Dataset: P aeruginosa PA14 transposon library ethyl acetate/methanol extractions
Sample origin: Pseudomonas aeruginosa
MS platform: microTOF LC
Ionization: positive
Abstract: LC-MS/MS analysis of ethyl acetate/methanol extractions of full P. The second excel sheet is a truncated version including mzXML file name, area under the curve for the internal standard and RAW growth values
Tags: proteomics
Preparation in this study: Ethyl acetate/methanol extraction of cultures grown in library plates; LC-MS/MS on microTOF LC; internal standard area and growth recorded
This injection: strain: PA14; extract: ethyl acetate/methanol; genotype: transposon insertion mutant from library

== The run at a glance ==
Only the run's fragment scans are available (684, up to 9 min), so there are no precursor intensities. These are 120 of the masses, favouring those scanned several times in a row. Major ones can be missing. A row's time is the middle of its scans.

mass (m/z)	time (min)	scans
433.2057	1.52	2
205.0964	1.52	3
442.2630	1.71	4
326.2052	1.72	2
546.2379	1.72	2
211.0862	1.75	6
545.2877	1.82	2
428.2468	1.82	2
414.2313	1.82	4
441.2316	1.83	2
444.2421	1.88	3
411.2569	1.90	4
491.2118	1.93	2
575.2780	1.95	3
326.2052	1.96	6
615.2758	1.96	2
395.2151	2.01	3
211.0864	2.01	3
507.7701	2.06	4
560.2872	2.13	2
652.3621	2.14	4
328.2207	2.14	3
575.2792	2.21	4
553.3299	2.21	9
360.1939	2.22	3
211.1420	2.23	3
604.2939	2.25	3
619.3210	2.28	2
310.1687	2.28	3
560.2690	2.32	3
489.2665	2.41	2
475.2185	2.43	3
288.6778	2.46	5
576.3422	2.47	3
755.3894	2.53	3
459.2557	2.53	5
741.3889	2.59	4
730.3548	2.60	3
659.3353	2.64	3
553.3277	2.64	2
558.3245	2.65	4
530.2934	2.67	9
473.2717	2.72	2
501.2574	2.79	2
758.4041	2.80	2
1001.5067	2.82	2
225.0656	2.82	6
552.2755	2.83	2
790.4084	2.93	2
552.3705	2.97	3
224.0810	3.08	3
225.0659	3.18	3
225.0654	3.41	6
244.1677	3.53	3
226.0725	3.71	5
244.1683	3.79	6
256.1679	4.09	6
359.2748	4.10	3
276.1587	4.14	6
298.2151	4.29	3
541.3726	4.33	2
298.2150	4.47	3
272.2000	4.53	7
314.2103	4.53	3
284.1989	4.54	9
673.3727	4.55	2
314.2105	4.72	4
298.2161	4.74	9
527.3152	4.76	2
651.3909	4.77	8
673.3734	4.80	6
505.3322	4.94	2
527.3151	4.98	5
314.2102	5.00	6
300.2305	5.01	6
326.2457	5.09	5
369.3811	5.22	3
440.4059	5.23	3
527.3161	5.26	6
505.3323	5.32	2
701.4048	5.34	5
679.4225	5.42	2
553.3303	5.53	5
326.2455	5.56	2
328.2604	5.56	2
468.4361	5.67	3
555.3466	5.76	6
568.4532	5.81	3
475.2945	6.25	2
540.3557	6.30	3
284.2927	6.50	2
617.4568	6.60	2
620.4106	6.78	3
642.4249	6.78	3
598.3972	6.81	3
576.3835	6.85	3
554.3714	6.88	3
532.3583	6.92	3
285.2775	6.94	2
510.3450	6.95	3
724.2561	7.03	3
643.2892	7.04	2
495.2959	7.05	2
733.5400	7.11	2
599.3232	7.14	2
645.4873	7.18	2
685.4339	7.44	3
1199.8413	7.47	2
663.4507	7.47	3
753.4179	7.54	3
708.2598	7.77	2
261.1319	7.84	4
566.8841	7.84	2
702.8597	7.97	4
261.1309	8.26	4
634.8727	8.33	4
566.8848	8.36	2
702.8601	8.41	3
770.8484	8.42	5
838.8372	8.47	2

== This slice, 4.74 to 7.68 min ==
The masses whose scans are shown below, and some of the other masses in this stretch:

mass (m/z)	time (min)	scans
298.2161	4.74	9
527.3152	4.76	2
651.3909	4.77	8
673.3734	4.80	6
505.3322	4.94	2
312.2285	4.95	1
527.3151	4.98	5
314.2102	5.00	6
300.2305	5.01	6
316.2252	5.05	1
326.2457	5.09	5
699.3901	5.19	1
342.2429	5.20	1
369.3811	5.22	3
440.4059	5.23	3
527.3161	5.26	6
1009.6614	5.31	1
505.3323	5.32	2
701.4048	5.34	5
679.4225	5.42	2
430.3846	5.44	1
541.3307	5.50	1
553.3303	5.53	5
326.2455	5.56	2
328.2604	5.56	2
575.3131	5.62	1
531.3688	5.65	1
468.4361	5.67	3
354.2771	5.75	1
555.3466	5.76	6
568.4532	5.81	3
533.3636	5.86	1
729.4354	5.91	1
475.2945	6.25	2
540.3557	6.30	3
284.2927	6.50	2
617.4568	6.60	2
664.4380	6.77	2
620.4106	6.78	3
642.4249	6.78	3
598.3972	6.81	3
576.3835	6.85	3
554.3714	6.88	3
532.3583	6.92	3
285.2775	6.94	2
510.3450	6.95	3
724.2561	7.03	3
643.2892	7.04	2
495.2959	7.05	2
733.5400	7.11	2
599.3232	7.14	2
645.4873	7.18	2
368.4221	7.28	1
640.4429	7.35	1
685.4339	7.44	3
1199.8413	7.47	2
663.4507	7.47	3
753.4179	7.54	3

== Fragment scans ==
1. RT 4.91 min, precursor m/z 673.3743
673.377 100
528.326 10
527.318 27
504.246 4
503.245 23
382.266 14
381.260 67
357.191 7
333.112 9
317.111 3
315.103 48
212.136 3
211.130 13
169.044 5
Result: Tentatively Rha-Rha-C10-C10, CCCCCCCC(CC(=O)O)OC(=O)CC(CCCCCCC)OC1OC(C)C(O)C(O)C1OC1OC(C)C(O)C(O)C1O or a related isomer (C32H58O13, [M+Na]+).
Assigned peaks: 211.130 = C10H20NaO3+; 527.318 = C26H48NaO9+; 673.377 = C32H58NaO13+ precursor

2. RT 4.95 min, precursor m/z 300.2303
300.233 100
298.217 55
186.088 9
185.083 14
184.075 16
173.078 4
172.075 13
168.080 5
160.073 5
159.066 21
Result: Composition C20H30NO+; not identified further.

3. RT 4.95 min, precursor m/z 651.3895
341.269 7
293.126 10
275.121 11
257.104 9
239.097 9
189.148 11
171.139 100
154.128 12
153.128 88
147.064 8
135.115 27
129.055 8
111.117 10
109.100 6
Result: Comes out with scan 1, and together they fit one molecule, C32H58O13, as [M+Na]+ there and [M+H]+ here. Tentatively Rha-Rha-C10-C10, CCCCCCCC(CC(=O)O)OC(=O)CC(CCCCCCC)OC1OC(C)C(O)C(O)C1OC1OC(C)C(O)C(O)C1O or a related isomer (C32H58O13, [M+H]+). Class: Fatty Acyls.
Assigned peaks: 109.100 = C8H13+; 111.117 = C8H15+; 129.055 = C6H9O3+; 135.115 = C10H15+; 147.064 = C6H11O4+; 153.128 = C10H17O+; 171.139 = C10H19O2+; 189.148 = C10H21O3+; 257.104 = C12H17O6+; 293.126 = C12H21O8+; 341.269 = C20H37O4+

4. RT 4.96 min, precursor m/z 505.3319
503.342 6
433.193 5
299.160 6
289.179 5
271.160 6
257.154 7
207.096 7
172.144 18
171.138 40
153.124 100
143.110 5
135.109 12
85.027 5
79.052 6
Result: Ion formula probably C26H49O9+. Some main peaks are unassigned, so the spectrum may be mixed.

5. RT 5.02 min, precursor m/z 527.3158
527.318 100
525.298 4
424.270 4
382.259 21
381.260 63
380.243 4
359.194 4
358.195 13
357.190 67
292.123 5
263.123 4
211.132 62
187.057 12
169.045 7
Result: [M+Na]+ of C26H48O9; probably Rha-C10-C10, CCCCCCCC(CC(=O)O)OC(=O)CC(CCCCCCC)OC1OC(C)C(O)C(O)C1O or a near isomer. Class: Fatty Acyls.
Assigned peaks: 187.057 = C6H12NaO5+; 263.123 = C13H20NaO4+; 381.260 = C20H38NaO5+; 527.318 = C26H48NaO9+ precursor

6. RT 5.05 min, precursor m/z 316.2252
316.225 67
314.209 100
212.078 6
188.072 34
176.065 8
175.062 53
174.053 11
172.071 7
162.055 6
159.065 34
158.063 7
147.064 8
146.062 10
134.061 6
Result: Ion C20H30NO2+, likely [M+H]+ of C20H29NO2; structure open.

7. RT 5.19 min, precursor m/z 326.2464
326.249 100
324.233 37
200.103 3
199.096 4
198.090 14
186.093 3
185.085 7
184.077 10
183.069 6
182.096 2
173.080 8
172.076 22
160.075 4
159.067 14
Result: Ion C22H32NO+, likely [M+H]+ of C22H31NO; structure open. Class: Quinolines and derivatives.
Assigned peaks: 160.075 = C10H10NO+; 172.076 = C11H10NO+; 182.096 = C13H12N+; 184.077 = C12H10NO+; 186.093 = C12H12NO+; 198.090 = C13H12NO+; 326.249 = C22H32NO+ precursor

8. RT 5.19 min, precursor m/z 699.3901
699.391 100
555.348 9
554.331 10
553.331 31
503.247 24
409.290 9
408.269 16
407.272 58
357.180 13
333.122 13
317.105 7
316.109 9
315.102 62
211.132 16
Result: Ion C34H60NaO13+, likely [M+Na]+ of C34H60O13; structure open. Class: Fatty Acyls.
Assigned peaks: 407.272 = C22H40NaO5+; 553.331 = C28H50NaO9+; 699.391 = C34H60NaO13+ precursor
Chance of each structure for C34H60O13 [M+Na]+: CCCCCCCC=CC(CC(=O)O)OC(=O)CC(CCCCCCC)OC1OC(C)C(O)C(O)C1OC1OC(C)C(O)C(O)C1O (in silico), p=12%; not listed, p=88%

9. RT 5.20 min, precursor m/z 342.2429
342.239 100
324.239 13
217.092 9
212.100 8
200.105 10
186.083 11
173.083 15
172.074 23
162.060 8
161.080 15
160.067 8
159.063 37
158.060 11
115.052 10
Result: Ion formula probably C22H32NO2+.

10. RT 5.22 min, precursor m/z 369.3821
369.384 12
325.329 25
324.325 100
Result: [M+H]+ of C23H48N2O; probably Stearamidopropyl dimethylamine, CCCCCCCCCCCCCCCCCC(=O)NCCCN(C)C or a near isomer. Class: Fatty Acyls.
Assigned peaks: 324.325 = C21H42NO+; 369.384 = C23H49N2O+ precursor

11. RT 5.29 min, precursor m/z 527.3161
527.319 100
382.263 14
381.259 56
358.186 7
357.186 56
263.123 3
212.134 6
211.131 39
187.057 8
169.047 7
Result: [M+Na]+ of C26H48O9; probably Rha-C10-C10, CCCCCCCC(CC(=O)O)OC(=O)CC(CCCCCCC)OC1OC(C)C(O)C(O)C1O or a near isomer. Class: Fatty Acyls.
Assigned peaks: 169.047 = C6H10NaO4+; 187.057 = C6H12NaO5+; 263.123 = C13H20NaO4+; 381.259 = C20H38NaO5+; 527.319 = C26H48NaO9+ precursor

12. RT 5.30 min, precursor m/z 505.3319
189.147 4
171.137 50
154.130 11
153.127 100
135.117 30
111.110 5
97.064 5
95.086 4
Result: Appears at about the same time as scan 11, and the two masses fit one molecule, C26H48O9, as [M+Na]+ there and [M+H]+ here. [M+H]+ of C26H48O9; probably Rha-C10-C10, CCCCCCCC(CC(=O)O)OC(=O)CC(CCCCCCC)OC1OC(C)C(O)C(O)C1O or a near isomer. Class: Fatty Acyls.
Assigned peaks: 95.086 = C7H11+; 97.064 = C6H9O+; 135.117 = C10H15+; 153.127 = C10H17O+; 171.137 = C10H19O2+; 189.147 = C10H21O3+

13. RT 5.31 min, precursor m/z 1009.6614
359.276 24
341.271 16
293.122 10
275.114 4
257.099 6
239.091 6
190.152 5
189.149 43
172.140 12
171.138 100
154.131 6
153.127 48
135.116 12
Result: Ion formula probably C52H97O18+.
Assigned peaks: 135.116 = C10H15+; 153.127 = C10H17O+; 171.138 = C10H19O2+; 189.149 = C10H21O3+; 239.091 = C12H15O5+; 257.099 = C12H17O6+; 275.114 = C12H19O7+; 293.122 = C12H21O8+; 341.271 = C20H37O4+

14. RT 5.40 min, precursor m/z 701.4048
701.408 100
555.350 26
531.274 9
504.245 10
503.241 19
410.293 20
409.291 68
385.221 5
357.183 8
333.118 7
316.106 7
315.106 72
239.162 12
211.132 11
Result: Tentatively CCCCCCCCCC(CC(=O)O)OC(=O)CC(CCCCCCC)OC1OC(C)C(O)C(O)C1OC1OC(C)C(O)C(O)C1O or a related isomer (C34H62O13, [M+Na]+). Class: Fatty Acyls.
Assigned peaks: 503.241 = C22H40NaO11+; 555.350 = C28H52NaO9+; 701.408 = C34H62NaO13+ precursor
Chance of each structure for C34H62O13 [M+Na]+: CCCCCCCCCC(CC(=O)O)OC(=O)CC(CCCCCCC)OC1OC(C)C(O)C(O)C1OC1OC(C)C(O)C(O)C1O, p=38%; not listed, p=62%

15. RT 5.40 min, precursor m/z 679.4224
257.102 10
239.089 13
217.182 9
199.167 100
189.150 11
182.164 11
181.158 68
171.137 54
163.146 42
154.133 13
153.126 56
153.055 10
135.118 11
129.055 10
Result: Elutes with scan 14, and the two masses fit one molecule, C34H62O13, as [M+Na]+ there and [M+H]+ here. Without that clue: Tentatively CCCCCCCCCC(CC(=O)OC(CCCCCCC)CC(=O)O)OC1OC(C)C(O)C(O)C1OC1OC(C)C(O)C(O)C1O or a related isomer (C34H62O13, [M+H]+).
Assigned peaks: 129.055 = C6H9O3+; 135.118 = C10H15+; 153.055 = C8H9O3+; 153.126 = C10H17O+; 171.137 = C10H19O2+; 181.158 = C12H21O+; 189.150 = C10H21O3+; 199.167 = C12H23O2+; 217.182 = C12H25O3+; 239.089 = C12H15O5+; 257.102 = C12H17O6+
Chance of each structure for C34H62O13 [M+H]+: CCCCCCCCCC(CC(=O)OC(CCCCCCC)CC(=O)O)OC1OC(C)C(O)C(O)C1OC1OC(C)C(O)C(O)C1O, p=18%; CCCCCCCCCC(CC(=O)O)OC(=O)CC(CCCCCCC)OC1OC(C)C(O)C(O)C1OC1OC(C)C(O)C(O)C1O, p=14%; not listed, p=68%

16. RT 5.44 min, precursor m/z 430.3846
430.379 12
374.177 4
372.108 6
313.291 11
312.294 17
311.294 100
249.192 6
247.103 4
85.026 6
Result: Ion formula probably C25H52NO4+.
Assigned peaks: 311.294 = C20H39O2+; 313.291 = C23H37+
Chance of each structure: bis(2-hydroxyethyl)-methyl-(2-octadecanoyloxyethyl)azanium, CCCCCCCCCCCCCCCCCC(=O)OCC[N+](C)(CCO)CCO as [M]+, p=23%; 2-(2-prop-2-enoxyethoxy)ethyl octadecanoate, C=CCOCCOCCOC(=O)CCCCCCCCCCCCCCCCC as [M+NH4]+, p=7%; not listed, p=70%

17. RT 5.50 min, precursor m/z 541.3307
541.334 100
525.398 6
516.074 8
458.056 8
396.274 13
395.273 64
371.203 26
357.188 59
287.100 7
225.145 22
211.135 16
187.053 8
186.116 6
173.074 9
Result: Ion C27H50NaO9+, likely [M+Na]+ of C27H50O9; structure open. A better scan would help confirm this.
Assigned peaks: 211.135 = C12H19O3+; 225.145 = C11H22NaO3+; 395.273 = C21H40NaO5+; 541.334 = C27H50NaO9+ precursor
Chance of each structure for C27H50O9 [M+Na]+: CCCCCCCCC(CC(=O)OC(CCCCCCC)CC(=O)O)OC1OC(C)C(O)C(O)C1O, p=5%; CCCCCCCCC(CC(=O)O)OC(=O)CC(CCCCCCC)OC1OC(C)C(O)C(O)C1O (in silico), p=5%; not listed, p=90%

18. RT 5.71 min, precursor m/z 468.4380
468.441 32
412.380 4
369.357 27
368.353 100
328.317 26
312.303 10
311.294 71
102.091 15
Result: Tentatively CCCCCCCCCCCCCCCCCC(=O)OCCN1C(C)(C)CC(O)CC1(C)C or a related isomer (C29H57NO3, [M+H]+). Class: Fatty Acyls.
Assigned peaks: 102.091 = C5H12NO+; 311.294 = C20H39O2+; 328.317 = C20H42NO2+; 368.353 = C23H46NO2+; 412.380 = C25H50NO3+; 468.441 = C29H58NO3+ precursor

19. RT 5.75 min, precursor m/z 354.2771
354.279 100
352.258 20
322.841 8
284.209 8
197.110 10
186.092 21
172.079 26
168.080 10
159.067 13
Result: Ion formula probably C24H36NO+. A better scan would help confirm this.

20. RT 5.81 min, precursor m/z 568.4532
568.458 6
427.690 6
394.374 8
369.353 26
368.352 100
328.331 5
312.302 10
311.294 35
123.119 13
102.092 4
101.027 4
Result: Ion C33H62NO6+, likely [M+H]+ of C33H61NO6; structure open.
Assigned peaks: 102.092 = C5H12NO+; 311.294 = C20H39O2+; 368.352 = C23H46NO2+; 568.458 = C33H62NO6+ precursor
Chance of each structure for C33H61NO6 [M+H]+: CCCCCCCCCCCCCCCCCC(=O)OCCN1C(C)(C)CC(OC(=O)CCC(=O)O)CC1(C)C (in silico), p=21%; not listed, p=79%

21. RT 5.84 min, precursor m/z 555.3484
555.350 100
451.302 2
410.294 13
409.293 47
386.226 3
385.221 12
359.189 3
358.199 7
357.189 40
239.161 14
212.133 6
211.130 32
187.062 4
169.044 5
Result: Tentatively CCCCCCCCCC(CC(=O)O)OC(=O)CC(CCCCCCC)OC1OC(C)C(O)C(O)C1O or a related isomer (C28H52O9, [M+Na]+). Class: Fatty Acyls.
Assigned peaks: 187.062 = C8H11O5+; 211.130 = C10H20NaO3+; 409.293 = C22H42NaO5+; 555.350 = C28H52NaO9+ precursor
Chance of each structure for C28H52O9 [M+Na]+: CCCCCCCCCC(CC(=O)O)OC(=O)CC(CCCCCCC)OC1OC(C)C(O)C(O)C1O, p=40%; CCCCCCCCCC(CC(=O)OC(CCCCCCC)CC(=O)O)OC1OC(C)C(O)C(O)C1O, p=15%; not listed, p=45%

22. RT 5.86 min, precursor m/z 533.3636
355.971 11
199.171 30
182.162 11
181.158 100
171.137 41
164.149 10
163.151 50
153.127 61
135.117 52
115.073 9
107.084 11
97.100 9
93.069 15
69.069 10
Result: Tentatively CCCCCCCCCC(CC(=O)OC(CCCCCCC)CC(=O)O)OC1OC(C)C(O)C(O)C1O or a related isomer (C28H52O9, [M+H]+). Class: Fatty Acyls.
Assigned peaks: 69.069 = C5H9+; 93.069 = C7H9+; 97.100 = C7H13+; 107.084 = C8H11+; 135.117 = C10H15+; 153.127 = C10H17O+; 171.137 = C10H19O2+; 181.158 = C12H21O+; 199.171 = C12H23O2+
Chance of each structure for C28H52O9 [M+H]+: CCCCCCCCCC(CC(=O)OC(CCCCCCC)CC(=O)O)OC1OC(C)C(O)C(O)C1O, p=26%; CCCCCCCCCC(CC(=O)O)OC(=O)CC(CCCCCCC)OC1OC(C)C(O)C(O)C1O, p=18%; not listed, p=56%

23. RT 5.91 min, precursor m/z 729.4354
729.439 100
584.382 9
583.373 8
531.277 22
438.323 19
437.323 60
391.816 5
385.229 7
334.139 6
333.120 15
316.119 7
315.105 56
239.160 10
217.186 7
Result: Ion C36H66NaO13+, likely [M+Na]+ of C36H66O13; structure open. A better scan would help confirm this.
Assigned peaks: 239.160 = C12H24NaO3+; 333.120 = C14H21O9+; 583.373 = C28H55O12+; 729.439 = C36H66NaO13+ precursor
Chance of each structure for C36H66O13 [M+Na]+: CCCCCCCCCC(CC(=O)O)OC(=O)CC(CCCCCCCCC)OC1OC(C)C(O)C(O)C1OC1OC(C)C(O)C(O)C1O, p=35%; not listed, p=65%

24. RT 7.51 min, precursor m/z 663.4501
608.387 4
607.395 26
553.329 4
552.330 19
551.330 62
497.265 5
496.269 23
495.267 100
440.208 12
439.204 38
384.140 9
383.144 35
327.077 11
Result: Likely Tris(2,4-di-tert-butylphenyl)phosphate, CC(C)(C)c1ccc(OP(=O)(Oc2ccc(C(C)(C)C)cc2C(C)(C)C)Oc2ccc(C(C)(C)C)cc2C(C)(C)C)c(C(C)(C)C)c1 (C42H63O4P, [M+H]+). Class: Organic phosphoric acids and derivatives.
Assigned peaks: 383.144 = C22H24O4P+; 439.204 = C26H32O4P+; 495.267 = C30H40O4P+; 551.330 = C34H48O4P+; 607.395 = C38H56O4P+
Chance of each structure for C42H63O4P [M+H]+: Tris(2,4-di-tert-butylphenyl)phosphate, CC(C)(C)c1ccc(OP(=O)(Oc2ccc(C(C)(C)C)cc2C(C)(C)C)Oc2ccc(C(C)(C)C)cc2C(C)(C)C)c(C(C)(C)C)c1, p=84%; not listed, p=16%

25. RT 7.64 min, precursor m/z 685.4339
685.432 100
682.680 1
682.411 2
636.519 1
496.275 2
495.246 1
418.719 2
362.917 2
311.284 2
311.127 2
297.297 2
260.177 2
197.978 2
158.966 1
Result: Elutes with scan 24, and the two masses fit one molecule, C42H63O4P, as [M+H]+ there and [M+Na]+ here. The ion is then C42H63NaO4P+.

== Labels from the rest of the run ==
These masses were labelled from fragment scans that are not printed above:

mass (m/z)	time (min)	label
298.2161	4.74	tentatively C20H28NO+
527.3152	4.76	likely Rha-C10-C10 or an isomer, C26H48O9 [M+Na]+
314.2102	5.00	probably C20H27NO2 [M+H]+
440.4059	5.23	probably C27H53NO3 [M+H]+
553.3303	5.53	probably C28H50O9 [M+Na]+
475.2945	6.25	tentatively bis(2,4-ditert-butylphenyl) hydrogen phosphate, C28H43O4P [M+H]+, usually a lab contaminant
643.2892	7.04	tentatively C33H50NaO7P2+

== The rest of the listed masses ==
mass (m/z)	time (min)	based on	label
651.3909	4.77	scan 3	tentatively Rha-Rha-C10-C10 or an isomer, C32H58O13 [M+H]+
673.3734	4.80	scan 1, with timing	probably [M+Na]+ of the molecule that gives 651.3909 (tentatively Rha-Rha-C10-C10 or an isomer)
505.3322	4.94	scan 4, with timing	probably [M+H]+ of the molecule that gives 527.3151 (likely Rha-C10-C10 or an isomer)
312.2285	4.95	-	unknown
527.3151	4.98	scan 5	likely Rha-C10-C10 or an isomer, C26H48O9 [M+Na]+
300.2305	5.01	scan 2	probably C20H30NO+
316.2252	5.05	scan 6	probably C20H29NO2 [M+H]+
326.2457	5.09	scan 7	probably C22H31NO [M+H]+
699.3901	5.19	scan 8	probably C34H60O13 [M+Na]+
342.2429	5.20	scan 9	tentatively C22H32NO2+
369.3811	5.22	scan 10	likely Stearamidopropyl dimethylamine or an isomer, C23H48N2O [M+H]+, usually a lab contaminant
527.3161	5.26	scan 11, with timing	probably [M+Na]+ of the molecule that gives 505.3323 (likely Rha-C10-C10 or an isomer)
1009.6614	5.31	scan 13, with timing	probably [2M+H]+ of the molecule that gives 505.3323 (likely Rha-C10-C10 or an isomer)
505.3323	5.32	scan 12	likely Rha-C10-C10 or an isomer, C26H48O9 [M+H]+
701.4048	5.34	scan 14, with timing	tentatively CCCCCCCCCC(CC(=O)O)OC(=O)CC(CCCCCCC)OC1OC(C)C(O)C(O)C1OC1OC(C)C(O)C(O)C1O or an isomer, C34H62O13 [M+Na]+, though it may just be [M+Na]+ of the molecule that gives 679.4225 (C34H62O13)
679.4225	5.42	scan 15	tentatively CCCCCCCCCC(CC(=O)OC(CCCCCCC)CC(=O)O)OC1OC(C)C(O)C(O)C1OC1OC(C)C(O)C(O)C1O or an isomer, C34H62O13 [M+H]+
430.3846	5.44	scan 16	tentatively C25H52NO4+
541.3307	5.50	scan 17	probably C27H50O9 [M+Na]+
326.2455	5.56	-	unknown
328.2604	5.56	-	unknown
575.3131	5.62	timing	probably [M+2Na-H]+ of the molecule that gives 553.3303 (C28H50O9)
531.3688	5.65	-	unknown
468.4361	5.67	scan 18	tentatively CCCCCCCCCCCCCCCCCC(=O)OCCN1C(C)(C)CC(O)CC1(C)C or an isomer, C29H57NO3 [M+H]+, usually a lab contaminant
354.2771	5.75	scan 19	tentatively C24H36NO+
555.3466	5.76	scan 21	tentatively CCCCCCCCCC(CC(=O)O)OC(=O)CC(CCCCCCC)OC1OC(C)C(O)C(O)C1O or an isomer, C28H52O9 [M+Na]+
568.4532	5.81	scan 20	probably C33H61NO6 [M+H]+
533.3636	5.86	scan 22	tentatively CCCCCCCCCC(CC(=O)OC(CCCCCCC)CC(=O)O)OC1OC(C)C(O)C(O)C1O or an isomer, C28H52O9 [M+H]+
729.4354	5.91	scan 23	probably C36H66O13 [M+Na]+
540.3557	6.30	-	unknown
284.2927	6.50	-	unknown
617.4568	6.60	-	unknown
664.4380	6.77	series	probably an ethoxylated polymer, in a series with steps of C2H4O
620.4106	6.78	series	probably an ethoxylated polymer, in a series with steps of C2H4O
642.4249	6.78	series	probably an ethoxylated polymer, in a series with steps of C2H4O
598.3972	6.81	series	probably an ethoxylated polymer, in a series with steps of C2H4O
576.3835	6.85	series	probably an ethoxylated polymer, in a series with steps of C2H4O
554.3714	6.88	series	probably an ethoxylated polymer, in a series with steps of C2H4O
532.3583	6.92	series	probably an ethoxylated polymer, in a series with steps of C2H4O
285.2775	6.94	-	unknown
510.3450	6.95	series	probably an ethoxylated polymer, in a series with steps of C2H4O
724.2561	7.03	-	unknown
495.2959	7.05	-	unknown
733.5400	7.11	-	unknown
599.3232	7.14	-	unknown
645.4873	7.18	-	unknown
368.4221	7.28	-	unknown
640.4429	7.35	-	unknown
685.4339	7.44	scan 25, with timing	probably [M+Na]+ of the molecule that gives 663.4507 (likely Tris(2,4-di-tert-butylphenyl)phosphate), usually a lab contaminant
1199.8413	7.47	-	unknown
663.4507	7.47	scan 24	likely Tris(2,4-di-tert-butylphenyl)phosphate, C42H63O4P [M+H]+, usually a lab contaminant
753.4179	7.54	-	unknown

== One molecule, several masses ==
- At 4.77 min, 2 masses probably come from one molecule, tentatively Rha-Rha-C10-C10 or an isomer (C32H58O13): 651.3909 [M+H]+ and 673.3734 [M+Na]+.
- At 4.98 min, 2 masses probably come from one molecule, likely Rha-C10-C10 or an isomer (C26H48O9): 527.3151 [M+Na]+ and 505.3322 [M+H]+.
- At 5.32 min, 3 masses probably come from one molecule, likely Rha-C10-C10 or an isomer (C26H48O9): 505.3323 [M+H]+, 527.3161 [M+Na]+ and 1009.6614 [2M+H]+.
- At 5.53 min, 2 masses probably come from one molecule, C28H50O9: 553.3303 [M+Na]+ and 575.3131 [M+2Na-H]+.
- At 7.47 min, 2 masses probably come from one molecule, likely Tris(2,4-di-tert-butylphenyl)phosphate (C42H63O4P), usually a lab contaminant: 663.4507 [M+H]+ and 685.4339 [M+Na]+.